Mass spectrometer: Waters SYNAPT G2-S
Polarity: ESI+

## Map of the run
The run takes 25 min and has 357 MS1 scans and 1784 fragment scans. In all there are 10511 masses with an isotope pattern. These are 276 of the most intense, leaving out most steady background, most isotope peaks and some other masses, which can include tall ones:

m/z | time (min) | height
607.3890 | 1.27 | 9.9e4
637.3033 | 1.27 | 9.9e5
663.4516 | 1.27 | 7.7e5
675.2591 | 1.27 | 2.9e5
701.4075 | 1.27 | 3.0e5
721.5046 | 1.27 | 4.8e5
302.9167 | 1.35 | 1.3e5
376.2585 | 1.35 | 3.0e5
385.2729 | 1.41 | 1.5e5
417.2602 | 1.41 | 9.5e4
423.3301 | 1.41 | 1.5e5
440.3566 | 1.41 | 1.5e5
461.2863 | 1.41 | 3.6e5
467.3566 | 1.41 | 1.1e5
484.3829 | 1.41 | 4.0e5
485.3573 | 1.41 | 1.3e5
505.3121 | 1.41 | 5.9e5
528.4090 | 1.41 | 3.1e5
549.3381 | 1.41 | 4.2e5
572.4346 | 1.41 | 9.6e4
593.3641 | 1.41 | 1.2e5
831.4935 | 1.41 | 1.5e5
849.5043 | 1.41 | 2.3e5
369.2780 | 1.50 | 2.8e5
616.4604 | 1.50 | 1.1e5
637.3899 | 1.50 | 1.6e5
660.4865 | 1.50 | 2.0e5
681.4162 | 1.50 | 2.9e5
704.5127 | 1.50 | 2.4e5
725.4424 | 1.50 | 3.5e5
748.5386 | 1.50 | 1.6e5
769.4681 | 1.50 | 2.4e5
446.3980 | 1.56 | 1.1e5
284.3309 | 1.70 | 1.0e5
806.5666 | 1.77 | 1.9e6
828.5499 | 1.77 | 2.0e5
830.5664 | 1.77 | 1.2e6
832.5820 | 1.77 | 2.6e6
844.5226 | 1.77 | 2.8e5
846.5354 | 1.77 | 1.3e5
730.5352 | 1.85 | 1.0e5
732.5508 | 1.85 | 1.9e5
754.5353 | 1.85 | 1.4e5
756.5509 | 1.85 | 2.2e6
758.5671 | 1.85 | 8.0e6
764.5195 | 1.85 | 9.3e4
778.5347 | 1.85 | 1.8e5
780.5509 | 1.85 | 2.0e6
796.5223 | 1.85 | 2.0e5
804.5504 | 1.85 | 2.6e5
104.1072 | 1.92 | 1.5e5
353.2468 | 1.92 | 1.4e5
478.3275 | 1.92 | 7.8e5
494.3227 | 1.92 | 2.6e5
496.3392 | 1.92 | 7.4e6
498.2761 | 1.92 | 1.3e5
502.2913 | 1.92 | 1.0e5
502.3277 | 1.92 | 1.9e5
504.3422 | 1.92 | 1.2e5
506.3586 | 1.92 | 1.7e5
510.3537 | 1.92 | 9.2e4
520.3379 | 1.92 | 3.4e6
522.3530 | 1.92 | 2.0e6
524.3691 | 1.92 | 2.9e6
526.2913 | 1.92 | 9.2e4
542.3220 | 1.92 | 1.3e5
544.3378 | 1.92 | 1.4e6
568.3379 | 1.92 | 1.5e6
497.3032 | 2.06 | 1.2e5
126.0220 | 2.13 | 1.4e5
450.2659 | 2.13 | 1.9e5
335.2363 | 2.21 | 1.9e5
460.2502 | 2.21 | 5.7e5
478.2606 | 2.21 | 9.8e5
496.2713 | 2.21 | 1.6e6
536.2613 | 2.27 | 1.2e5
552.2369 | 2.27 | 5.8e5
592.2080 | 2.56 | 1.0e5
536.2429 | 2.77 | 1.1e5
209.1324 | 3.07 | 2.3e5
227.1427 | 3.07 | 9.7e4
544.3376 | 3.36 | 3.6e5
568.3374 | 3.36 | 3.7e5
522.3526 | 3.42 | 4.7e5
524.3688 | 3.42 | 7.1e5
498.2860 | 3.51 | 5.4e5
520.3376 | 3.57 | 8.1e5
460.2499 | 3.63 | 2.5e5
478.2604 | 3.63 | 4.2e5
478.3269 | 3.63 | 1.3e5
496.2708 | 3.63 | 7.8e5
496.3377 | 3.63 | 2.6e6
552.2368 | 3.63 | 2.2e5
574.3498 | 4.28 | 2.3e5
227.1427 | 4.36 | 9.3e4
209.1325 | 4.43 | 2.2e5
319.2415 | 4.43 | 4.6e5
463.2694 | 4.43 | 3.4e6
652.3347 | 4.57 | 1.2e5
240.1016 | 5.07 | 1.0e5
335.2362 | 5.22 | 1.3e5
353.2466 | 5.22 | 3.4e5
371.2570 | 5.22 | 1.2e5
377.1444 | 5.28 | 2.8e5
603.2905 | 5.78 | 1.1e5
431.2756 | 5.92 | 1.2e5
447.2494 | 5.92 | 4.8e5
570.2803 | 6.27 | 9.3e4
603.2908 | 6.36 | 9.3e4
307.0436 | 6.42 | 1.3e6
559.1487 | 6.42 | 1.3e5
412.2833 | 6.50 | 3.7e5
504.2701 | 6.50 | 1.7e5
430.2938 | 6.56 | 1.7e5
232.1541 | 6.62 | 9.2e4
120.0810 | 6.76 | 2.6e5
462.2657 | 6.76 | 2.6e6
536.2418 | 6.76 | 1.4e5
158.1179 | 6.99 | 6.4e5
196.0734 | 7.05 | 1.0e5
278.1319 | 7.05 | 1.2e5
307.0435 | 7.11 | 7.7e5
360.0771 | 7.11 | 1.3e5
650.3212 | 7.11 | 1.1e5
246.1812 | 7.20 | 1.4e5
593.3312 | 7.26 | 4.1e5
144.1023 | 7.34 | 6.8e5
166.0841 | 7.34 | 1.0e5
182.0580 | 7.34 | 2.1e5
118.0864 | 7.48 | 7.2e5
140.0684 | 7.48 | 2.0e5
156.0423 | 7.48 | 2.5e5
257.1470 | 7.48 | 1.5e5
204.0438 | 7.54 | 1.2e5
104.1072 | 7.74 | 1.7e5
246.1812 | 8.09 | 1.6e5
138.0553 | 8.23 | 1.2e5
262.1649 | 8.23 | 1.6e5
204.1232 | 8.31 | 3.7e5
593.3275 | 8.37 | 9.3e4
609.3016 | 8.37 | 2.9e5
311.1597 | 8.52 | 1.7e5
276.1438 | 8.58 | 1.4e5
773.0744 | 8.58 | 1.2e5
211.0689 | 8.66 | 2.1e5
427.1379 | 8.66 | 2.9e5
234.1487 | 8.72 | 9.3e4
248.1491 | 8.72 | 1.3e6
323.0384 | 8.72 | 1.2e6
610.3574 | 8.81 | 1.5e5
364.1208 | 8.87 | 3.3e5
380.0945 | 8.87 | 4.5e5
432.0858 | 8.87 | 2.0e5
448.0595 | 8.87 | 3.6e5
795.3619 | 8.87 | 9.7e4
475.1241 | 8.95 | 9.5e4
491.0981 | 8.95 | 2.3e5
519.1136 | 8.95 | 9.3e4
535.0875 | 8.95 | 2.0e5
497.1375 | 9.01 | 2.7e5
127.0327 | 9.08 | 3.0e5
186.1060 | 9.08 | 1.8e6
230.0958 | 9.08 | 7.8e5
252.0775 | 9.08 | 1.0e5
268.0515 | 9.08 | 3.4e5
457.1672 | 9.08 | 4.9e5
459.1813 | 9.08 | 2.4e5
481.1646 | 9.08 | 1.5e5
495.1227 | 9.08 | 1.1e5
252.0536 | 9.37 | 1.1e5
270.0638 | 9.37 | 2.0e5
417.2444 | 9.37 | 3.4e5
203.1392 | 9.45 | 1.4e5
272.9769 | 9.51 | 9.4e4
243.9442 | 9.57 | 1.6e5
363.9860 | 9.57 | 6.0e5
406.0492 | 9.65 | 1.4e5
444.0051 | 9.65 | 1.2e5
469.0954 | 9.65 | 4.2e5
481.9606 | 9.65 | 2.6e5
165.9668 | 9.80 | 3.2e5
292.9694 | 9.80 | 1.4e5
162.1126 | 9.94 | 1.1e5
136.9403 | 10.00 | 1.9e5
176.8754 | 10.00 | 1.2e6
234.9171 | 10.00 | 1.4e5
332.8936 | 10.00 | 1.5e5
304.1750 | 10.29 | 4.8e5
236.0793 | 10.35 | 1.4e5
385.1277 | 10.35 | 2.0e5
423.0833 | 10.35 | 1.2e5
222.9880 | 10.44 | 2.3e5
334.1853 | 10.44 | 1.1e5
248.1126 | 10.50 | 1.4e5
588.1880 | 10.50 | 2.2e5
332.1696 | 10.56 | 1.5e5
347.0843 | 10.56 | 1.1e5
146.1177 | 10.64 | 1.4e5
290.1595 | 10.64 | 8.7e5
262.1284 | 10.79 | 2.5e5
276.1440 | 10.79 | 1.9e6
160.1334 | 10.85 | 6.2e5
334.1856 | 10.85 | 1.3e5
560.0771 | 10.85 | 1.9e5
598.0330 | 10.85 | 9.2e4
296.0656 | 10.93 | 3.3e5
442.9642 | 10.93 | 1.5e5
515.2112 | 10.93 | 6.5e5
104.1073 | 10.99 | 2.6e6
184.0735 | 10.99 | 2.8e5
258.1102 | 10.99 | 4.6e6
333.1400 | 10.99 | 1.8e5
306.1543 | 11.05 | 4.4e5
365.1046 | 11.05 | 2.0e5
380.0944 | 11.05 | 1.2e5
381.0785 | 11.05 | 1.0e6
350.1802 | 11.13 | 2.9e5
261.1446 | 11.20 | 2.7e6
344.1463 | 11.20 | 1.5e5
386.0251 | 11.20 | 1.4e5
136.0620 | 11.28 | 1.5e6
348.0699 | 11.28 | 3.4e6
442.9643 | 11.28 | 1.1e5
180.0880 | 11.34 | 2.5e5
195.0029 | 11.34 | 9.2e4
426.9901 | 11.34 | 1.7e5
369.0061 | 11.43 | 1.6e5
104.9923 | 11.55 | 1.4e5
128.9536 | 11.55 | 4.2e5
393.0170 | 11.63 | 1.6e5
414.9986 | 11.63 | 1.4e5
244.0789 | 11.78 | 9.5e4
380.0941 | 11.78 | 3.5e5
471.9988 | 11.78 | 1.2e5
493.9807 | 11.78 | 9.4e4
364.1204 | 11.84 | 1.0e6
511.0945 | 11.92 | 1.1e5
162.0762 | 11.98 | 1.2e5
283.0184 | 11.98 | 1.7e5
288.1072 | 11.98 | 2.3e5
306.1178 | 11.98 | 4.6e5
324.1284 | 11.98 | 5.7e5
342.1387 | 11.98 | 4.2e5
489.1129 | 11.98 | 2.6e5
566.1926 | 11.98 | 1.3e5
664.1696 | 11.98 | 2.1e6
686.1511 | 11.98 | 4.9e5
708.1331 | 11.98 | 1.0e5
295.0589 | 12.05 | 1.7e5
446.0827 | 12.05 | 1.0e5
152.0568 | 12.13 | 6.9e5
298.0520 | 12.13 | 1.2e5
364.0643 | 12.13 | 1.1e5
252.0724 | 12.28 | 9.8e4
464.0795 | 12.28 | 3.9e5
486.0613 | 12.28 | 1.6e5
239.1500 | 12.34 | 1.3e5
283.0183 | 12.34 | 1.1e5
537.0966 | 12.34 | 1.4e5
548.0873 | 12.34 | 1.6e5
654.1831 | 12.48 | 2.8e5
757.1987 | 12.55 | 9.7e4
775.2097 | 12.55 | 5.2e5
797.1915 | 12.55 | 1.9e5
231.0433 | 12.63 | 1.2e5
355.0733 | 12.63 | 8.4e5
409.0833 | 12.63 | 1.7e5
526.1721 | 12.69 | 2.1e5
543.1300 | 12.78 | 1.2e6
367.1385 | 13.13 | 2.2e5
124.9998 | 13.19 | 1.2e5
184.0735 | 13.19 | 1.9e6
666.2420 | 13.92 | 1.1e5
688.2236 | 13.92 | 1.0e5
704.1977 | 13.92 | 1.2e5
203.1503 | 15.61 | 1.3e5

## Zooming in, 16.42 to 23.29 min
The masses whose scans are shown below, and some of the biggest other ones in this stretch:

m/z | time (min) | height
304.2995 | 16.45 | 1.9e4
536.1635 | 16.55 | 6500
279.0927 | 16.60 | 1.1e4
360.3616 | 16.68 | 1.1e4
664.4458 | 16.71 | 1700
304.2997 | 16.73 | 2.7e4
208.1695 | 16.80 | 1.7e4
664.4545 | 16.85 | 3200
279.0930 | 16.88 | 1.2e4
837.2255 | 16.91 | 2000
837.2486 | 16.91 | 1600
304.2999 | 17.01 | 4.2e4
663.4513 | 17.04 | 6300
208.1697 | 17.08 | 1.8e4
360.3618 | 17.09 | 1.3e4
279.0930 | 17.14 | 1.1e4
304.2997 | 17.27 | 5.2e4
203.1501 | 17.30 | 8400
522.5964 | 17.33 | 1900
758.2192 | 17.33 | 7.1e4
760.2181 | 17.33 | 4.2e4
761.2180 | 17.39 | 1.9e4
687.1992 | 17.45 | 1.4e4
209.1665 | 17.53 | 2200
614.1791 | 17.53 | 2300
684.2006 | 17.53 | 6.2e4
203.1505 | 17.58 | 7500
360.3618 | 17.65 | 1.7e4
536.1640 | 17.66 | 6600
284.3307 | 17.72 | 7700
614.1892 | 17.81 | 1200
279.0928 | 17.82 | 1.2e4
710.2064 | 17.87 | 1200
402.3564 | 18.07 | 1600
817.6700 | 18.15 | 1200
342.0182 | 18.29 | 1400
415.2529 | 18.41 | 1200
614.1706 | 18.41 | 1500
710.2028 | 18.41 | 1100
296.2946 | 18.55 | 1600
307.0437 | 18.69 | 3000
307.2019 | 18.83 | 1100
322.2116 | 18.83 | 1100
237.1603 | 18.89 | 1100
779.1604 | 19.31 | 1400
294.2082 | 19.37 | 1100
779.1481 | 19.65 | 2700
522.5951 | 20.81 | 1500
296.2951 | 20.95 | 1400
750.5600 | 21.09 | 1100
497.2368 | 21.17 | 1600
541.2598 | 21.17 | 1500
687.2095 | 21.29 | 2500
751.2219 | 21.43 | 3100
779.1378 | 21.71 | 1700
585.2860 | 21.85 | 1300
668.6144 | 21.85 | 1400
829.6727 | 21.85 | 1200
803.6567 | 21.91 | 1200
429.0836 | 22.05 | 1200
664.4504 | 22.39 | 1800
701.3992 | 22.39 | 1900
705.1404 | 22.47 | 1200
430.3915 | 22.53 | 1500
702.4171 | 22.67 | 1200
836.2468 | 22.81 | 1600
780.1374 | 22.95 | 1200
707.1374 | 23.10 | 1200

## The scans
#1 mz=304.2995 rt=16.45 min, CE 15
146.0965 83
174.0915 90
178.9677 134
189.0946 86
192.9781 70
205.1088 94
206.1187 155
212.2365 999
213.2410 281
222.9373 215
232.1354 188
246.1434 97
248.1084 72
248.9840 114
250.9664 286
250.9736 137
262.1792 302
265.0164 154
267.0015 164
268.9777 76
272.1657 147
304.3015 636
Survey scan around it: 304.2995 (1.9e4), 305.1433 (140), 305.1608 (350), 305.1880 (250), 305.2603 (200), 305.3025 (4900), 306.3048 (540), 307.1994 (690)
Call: [M]+ of C21H38N; a weak lead is Benzododecinium, CCCCCCCCCCCC[N+](C)(C)Cc1ccccc1 or something close to it. Much of the strong signal is not assigned to this ion.

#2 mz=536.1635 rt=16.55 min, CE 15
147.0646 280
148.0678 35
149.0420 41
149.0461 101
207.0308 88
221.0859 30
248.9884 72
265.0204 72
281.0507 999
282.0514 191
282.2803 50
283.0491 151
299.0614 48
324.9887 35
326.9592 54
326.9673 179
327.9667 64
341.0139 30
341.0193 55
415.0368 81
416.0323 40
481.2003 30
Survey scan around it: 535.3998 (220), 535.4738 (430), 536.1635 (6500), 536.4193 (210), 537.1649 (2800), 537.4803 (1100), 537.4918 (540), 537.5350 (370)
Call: Reads as siloxane background ion.

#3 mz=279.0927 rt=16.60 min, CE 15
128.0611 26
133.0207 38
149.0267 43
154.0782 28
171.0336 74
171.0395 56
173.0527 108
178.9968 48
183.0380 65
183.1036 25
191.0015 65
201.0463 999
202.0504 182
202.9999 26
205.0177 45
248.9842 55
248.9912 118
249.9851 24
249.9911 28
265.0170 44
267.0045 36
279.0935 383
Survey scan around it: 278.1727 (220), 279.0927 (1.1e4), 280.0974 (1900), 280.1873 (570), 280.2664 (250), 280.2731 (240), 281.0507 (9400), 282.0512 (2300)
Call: [M+H]+ of C18H15OP; best candidate, uncertain: Triphenylphosphine oxide, O=P(c1ccccc1)(c1ccccc1)c1ccccc1. A better scan would help confirm this.
Candidates for C18H15OP [M+H]+, with the chance of each: 0.69 Triphenylphosphine oxide, O=P(c1ccccc1)(c1ccccc1)c1ccccc1; 0.31 something else
Assigned peaks: 279.0935: C18H16OP+ precursor; 201.0463: C12H10OP+ (C6H6 lost)

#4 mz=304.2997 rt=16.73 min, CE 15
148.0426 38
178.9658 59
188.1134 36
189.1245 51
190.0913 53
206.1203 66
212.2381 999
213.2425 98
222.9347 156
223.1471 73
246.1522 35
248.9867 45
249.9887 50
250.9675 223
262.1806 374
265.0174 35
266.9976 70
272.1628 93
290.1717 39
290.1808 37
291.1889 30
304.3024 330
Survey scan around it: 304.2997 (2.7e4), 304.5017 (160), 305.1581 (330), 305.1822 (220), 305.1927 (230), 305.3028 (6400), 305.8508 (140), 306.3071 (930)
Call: [M]+ of C21H38N; a weak lead is Benzododecinium, CCCCCCCCCCCC[N+](C)(C)Cc1ccccc1 or something close to it. Likely class: Benzene and substituted derivatives.
Assigned peaks: 304.3024: C21H38N+ precursor; 212.2381: C14H30N+ (C7H8 lost)

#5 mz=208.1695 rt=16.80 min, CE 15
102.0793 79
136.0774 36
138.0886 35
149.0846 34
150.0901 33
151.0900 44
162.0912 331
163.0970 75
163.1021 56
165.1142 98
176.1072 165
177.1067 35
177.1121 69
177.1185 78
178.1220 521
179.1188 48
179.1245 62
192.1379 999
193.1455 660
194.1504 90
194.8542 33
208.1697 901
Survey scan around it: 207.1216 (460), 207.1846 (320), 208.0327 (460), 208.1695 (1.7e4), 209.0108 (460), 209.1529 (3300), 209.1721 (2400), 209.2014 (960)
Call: Ranked ion formulas (unconfirmed): C13H22NO+ 0.59. Top candidate: [M+H]+ of C13H21NO. Assuming C13H22NO+: peaks explained: 192.1379 C12H18NO+, 178.1220 C11H16NO+. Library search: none.

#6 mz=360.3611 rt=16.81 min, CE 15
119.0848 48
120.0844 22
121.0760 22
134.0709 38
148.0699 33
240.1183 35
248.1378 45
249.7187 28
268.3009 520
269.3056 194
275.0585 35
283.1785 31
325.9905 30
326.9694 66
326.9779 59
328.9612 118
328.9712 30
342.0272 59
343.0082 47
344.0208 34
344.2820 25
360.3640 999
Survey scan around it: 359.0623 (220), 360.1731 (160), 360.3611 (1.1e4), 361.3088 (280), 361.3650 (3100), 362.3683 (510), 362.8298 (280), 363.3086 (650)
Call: [M]+ of C25H46N; a weak lead is Cetalkonium, CCCCCCCCCCCCCCCC[N+](C)(C)Cc1ccccc1 or something close to it. Likely class: Benzene and substituted derivatives.
Assigned peaks: 360.3640: C25H46N+ precursor; 268.3009: C18H38N+ (C7H8 lost); 119.0848: C9H11+

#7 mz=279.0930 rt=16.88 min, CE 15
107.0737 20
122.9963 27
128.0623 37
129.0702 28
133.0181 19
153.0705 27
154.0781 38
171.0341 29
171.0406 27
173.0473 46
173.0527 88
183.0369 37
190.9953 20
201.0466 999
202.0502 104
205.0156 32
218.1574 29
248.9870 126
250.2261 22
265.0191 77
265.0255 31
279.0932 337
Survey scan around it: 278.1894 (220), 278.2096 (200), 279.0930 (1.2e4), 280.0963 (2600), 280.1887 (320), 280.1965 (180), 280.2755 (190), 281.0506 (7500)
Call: [M+H]+ of C18H15OP; best candidate, uncertain: Triphenylphosphine oxide, O=P(c1ccccc1)(c1ccccc1)c1ccccc1. Likely class: Benzene and substituted derivatives. A better scan would help confirm this.
Candidates for C18H15OP [M+H]+, with the chance of each: 0.70 Triphenylphosphine oxide, O=P(c1ccccc1)(c1ccccc1)c1ccccc1; 0.30 something else
Assigned peaks: 279.0932: C18H16OP+ precursor; 201.0466: C12H10OP+ (C6H6 lost)

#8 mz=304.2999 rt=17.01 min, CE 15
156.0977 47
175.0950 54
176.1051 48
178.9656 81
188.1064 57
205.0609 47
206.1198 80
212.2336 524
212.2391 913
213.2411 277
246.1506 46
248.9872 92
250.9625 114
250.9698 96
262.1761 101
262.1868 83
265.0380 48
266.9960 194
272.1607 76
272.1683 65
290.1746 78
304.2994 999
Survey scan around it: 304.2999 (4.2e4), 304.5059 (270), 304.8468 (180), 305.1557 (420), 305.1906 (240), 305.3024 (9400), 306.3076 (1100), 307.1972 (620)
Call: Ion formula probably C21H38N+.

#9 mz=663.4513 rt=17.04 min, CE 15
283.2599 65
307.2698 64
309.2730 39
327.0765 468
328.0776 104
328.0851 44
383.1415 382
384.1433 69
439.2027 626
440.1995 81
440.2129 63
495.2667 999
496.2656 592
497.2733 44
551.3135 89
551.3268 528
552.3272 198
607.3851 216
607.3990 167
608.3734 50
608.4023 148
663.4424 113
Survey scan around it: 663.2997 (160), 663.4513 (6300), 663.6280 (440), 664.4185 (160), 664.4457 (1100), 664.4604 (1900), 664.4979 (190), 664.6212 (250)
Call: Likely Tris(2,4-di-tert-butylphenyl)phosphate, CC(C)(C)c1ccc(OP(=O)(Oc2ccc(C(C)(C)C)cc2C(C)(C)C)Oc2ccc(C(C)(C)C)cc2C(C)(C)C)c(C(C)(C)C)c1 or a close isomer (C42H63O4P, [M+H]+).
Candidates for C42H63O4P [M+H]+, with the chance of each: 0.40 Tris(2,4-di-tert-butylphenyl)phosphate, CC(C)(C)c1ccc(OP(=O)(Oc2ccc(C(C)(C)C)cc2C(C)(C)C)Oc2ccc(C(C)(C)C)cc2C(C)(C)C)c(C(C)(C)C)c1; 0.60 something else
Assigned peaks: 608.4023: C38H57O4P+•; 551.3268: C34H48O4P+; 495.2667: C30H40O4P+; 439.2027: C26H32O4P+; 383.1415: C22H24O4P+

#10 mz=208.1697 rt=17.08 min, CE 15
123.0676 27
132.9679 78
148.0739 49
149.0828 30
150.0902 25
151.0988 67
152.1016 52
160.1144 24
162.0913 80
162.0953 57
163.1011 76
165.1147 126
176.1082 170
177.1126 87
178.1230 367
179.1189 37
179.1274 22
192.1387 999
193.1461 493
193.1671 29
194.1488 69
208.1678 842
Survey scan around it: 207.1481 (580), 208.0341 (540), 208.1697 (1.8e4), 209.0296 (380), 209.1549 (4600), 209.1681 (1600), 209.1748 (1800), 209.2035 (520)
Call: Ranked ion formulas (unconfirmed): C13H22NO+ 0.58. Top candidate: [M+H]+ of C13H21NO. Assuming C13H22NO+: peaks explained: 192.1387 C12H18NO+, 178.1230 C11H16NO+. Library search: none.

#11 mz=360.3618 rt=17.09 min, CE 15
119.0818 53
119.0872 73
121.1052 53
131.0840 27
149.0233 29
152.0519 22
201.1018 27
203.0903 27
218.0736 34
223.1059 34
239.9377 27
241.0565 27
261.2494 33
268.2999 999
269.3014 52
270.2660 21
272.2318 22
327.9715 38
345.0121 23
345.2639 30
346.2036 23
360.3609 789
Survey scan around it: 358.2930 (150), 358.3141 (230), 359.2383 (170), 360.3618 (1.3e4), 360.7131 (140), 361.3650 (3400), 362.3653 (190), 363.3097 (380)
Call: [M]+ of C25H46N; a weak lead is Cetalkonium, CCCCCCCCCCCCCCCC[N+](C)(C)Cc1ccccc1 or something close to it.
Assigned peaks: 360.3609: C25H46N+ precursor; 268.2999: C18H38N+ (C7H8 lost)

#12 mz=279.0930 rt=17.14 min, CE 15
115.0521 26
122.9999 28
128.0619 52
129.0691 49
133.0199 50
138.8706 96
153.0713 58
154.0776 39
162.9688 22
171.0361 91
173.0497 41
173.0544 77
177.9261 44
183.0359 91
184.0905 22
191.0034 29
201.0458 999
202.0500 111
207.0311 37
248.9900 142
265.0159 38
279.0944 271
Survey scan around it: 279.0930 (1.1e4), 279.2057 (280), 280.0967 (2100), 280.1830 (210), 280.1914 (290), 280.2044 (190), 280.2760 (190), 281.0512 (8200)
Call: Likely formula C18H15OP ([M+H]+, ion C18H16OP+). Likely class: Benzene and substituted derivatives. A better scan would help confirm this.
Candidates for C18H15OP [M+H]+, with the chance of each: 0.10 Triphenylphosphine oxide, O=P(c1ccccc1)(c1ccccc1)c1ccccc1; 0.90 something else
Assigned peaks: 279.0944: C18H16OP+ precursor; 201.0458: C12H10OP+ (C6H6 lost)

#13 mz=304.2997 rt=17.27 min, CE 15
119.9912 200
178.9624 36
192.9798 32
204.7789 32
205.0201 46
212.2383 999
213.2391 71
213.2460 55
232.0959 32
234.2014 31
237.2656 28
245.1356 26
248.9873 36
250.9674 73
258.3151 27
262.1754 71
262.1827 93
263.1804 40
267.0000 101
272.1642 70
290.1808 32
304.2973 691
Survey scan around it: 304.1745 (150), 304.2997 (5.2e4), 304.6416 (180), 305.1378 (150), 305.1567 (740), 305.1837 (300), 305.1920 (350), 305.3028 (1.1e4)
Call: [M]+ of C21H38N; a weak lead is Benzododecinium, CCCCCCCCCCCC[N+](C)(C)Cc1ccccc1 or something close to it.
Assigned peaks: 304.2973: C21H38N+ precursor; 212.2383: C14H30N+ (C7H8 lost)

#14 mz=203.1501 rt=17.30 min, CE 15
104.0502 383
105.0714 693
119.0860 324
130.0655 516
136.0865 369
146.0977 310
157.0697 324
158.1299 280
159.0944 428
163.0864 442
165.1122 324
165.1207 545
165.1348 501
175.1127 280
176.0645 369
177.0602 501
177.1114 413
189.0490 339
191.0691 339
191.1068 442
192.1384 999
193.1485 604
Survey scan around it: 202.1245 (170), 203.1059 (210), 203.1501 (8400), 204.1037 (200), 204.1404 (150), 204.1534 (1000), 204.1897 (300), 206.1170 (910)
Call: Losses from the precursor: CH3NO to 158.1299. No formula scored well. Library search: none.

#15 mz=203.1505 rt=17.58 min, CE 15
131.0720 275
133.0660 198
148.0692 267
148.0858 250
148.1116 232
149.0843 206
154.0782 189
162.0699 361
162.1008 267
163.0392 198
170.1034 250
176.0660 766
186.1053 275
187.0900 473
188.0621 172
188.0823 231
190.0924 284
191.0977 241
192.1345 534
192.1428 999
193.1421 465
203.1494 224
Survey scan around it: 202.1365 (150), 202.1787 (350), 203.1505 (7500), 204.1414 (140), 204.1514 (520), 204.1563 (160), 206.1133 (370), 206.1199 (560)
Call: No formula scored well. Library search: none.

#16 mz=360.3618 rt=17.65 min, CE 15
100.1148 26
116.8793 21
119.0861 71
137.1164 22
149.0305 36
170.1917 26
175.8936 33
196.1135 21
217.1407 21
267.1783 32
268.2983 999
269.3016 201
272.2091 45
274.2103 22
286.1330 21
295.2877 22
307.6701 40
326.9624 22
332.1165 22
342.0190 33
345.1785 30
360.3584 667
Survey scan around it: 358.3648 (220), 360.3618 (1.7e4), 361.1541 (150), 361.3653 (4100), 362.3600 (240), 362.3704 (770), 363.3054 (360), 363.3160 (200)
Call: Ion formula C25H46N+; adduct and structure open. A better scan would help confirm this.

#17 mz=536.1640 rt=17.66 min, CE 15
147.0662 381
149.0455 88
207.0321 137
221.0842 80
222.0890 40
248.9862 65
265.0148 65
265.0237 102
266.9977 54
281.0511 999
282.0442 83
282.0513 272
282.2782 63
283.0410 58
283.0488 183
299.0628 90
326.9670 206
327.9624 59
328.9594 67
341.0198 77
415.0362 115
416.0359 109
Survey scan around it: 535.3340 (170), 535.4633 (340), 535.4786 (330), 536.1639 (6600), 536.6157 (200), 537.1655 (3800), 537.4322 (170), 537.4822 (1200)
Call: Reads as siloxane background ion.

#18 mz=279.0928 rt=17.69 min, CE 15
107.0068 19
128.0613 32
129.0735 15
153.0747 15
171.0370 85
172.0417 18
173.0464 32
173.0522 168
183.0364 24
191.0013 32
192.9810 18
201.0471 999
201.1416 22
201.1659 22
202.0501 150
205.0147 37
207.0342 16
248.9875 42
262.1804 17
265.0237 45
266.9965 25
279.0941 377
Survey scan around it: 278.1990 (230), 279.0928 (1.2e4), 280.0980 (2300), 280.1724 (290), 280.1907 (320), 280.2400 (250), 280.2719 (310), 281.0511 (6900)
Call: [M+H]+ of C18H15OP; best candidate, uncertain: Triphenylphosphine oxide, O=P(c1ccccc1)(c1ccccc1)c1ccccc1. Likely class: Benzene and substituted derivatives. A better scan would help confirm this.
Candidates for C18H15OP [M+H]+, with the chance of each: 0.70 Triphenylphosphine oxide, O=P(c1ccccc1)(c1ccccc1)c1ccccc1; 0.30 something else
Assigned peaks: 279.0941: C18H16OP+ precursor; 201.0471: C12H10OP+ (C6H6 lost)

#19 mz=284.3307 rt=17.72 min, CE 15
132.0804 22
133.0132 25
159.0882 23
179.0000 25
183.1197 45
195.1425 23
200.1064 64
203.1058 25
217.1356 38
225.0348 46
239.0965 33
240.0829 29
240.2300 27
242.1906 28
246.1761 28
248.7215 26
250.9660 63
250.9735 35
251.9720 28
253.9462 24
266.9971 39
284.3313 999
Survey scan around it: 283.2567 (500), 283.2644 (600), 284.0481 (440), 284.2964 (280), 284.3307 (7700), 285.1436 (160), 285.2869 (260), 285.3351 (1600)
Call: No formula scored well. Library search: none.

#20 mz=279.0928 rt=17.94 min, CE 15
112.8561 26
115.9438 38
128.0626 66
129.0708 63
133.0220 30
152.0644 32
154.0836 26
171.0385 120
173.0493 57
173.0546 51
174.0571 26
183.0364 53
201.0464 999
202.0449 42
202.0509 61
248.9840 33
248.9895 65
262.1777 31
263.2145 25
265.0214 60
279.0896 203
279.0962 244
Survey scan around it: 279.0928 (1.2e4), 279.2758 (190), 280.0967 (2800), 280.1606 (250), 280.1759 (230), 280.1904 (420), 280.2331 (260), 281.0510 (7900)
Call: [M+H]+ of C18H15OP, probably Triphenylphosphine oxide, O=P(c1ccccc1)(c1ccccc1)c1ccccc1. Likely class: Benzene and substituted derivatives.
Candidates for C18H15OP [M+H]+, with the chance of each: 0.88 Triphenylphosphine oxide, O=P(c1ccccc1)(c1ccccc1)c1ccccc1; 0.12 something else
Assigned peaks: 279.0962: C18H16OP+ precursor; 201.0464: C12H10OP+ from *P(=O)(c1ccccc1)c1ccccc1

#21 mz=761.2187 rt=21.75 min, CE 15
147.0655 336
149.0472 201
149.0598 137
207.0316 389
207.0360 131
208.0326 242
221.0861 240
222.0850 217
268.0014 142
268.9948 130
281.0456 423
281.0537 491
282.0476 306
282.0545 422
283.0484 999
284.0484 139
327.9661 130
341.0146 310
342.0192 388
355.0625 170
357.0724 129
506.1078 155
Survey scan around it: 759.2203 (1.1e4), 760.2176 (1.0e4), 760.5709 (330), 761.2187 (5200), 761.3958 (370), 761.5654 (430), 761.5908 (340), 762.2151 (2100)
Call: Reads as siloxane background ion. A better scan would help confirm this. The spectrum may be mixed.

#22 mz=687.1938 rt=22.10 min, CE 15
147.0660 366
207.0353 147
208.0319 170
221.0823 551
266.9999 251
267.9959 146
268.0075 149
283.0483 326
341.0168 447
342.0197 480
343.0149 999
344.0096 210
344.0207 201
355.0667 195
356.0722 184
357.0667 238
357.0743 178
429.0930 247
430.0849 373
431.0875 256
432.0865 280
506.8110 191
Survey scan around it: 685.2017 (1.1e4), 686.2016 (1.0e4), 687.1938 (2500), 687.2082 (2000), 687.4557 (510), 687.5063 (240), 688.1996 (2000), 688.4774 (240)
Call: No formula scored well. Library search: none. The spectrum may be mixed.

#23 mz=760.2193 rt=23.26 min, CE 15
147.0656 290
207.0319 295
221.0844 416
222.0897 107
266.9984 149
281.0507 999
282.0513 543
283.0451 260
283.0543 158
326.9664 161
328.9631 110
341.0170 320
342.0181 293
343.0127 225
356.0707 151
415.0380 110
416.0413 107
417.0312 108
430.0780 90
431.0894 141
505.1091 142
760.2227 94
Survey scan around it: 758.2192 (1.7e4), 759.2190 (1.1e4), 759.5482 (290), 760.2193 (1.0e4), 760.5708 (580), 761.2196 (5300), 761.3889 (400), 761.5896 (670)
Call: Reads as siloxane background ion.

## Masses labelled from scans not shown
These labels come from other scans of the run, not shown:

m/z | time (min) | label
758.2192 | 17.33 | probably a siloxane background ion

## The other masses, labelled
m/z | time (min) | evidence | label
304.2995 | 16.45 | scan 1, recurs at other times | tentatively Benzododecinium or an isomer, C21H38N [M]+ (the spectrum may be mixed), usually a lab contaminant (perhaps background, or a peak's tail)
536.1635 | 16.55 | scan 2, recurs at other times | probably a siloxane background ion (perhaps background, or a peak's tail)
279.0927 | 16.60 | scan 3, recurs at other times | tentatively Triphenylphosphine oxide, C18H15OP [M+H]+, usually a lab contaminant (perhaps background, or a peak's tail)
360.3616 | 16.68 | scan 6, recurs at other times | tentatively Cetalkonium or an isomer, C25H46N [M]+, usually a lab contaminant (perhaps background, or a peak's tail)
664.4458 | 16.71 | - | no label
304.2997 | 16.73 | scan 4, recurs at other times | tentatively Benzododecinium or an isomer, C21H38N [M]+, usually a lab contaminant (perhaps background, or a peak's tail)
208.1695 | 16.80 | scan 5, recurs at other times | no label (perhaps background, or a peak's tail)
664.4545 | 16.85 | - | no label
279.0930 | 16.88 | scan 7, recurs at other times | tentatively Triphenylphosphine oxide, C18H15OP [M+H]+, usually a lab contaminant (perhaps background, or a peak's tail)
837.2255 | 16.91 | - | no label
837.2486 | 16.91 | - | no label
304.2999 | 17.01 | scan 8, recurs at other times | tentatively C21H38N+ (perhaps background, or a peak's tail)
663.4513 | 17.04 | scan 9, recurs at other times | likely Tris(2,4-di-tert-butylphenyl)phosphate or an isomer, C42H63O4P [M+H]+, usually a lab contaminant (perhaps background, or a peak's tail)
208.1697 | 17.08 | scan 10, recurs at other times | no label (perhaps background, or a peak's tail)
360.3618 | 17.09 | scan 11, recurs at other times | tentatively Cetalkonium or an isomer, C25H46N [M]+, usually a lab contaminant (perhaps background, or a peak's tail)
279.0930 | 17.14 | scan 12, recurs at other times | probably C18H15OP [M+H]+ (perhaps background, or a peak's tail)
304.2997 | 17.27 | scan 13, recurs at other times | tentatively Benzododecinium or an isomer, C21H38N [M]+, usually a lab contaminant (perhaps background, or a peak's tail)
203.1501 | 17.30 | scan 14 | no label
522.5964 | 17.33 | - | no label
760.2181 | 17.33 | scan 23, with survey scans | probably an isotope peak of 758.2192
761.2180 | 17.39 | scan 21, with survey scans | probably an isotope peak of 758.2192
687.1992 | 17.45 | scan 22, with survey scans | probably an isotope peak of 684.2006
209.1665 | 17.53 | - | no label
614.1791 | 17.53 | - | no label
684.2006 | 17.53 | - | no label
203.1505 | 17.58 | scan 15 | no label
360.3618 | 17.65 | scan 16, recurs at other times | probably C25H46N+ (perhaps background, or a peak's tail)
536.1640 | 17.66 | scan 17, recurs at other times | probably a siloxane background ion (perhaps background, or a peak's tail)
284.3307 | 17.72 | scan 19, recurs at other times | no label (perhaps background, or a peak's tail)
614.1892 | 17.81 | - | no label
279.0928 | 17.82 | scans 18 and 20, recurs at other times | likely Triphenylphosphine oxide, C18H15OP [M+H]+, usually a lab contaminant (perhaps background, or a peak's tail)
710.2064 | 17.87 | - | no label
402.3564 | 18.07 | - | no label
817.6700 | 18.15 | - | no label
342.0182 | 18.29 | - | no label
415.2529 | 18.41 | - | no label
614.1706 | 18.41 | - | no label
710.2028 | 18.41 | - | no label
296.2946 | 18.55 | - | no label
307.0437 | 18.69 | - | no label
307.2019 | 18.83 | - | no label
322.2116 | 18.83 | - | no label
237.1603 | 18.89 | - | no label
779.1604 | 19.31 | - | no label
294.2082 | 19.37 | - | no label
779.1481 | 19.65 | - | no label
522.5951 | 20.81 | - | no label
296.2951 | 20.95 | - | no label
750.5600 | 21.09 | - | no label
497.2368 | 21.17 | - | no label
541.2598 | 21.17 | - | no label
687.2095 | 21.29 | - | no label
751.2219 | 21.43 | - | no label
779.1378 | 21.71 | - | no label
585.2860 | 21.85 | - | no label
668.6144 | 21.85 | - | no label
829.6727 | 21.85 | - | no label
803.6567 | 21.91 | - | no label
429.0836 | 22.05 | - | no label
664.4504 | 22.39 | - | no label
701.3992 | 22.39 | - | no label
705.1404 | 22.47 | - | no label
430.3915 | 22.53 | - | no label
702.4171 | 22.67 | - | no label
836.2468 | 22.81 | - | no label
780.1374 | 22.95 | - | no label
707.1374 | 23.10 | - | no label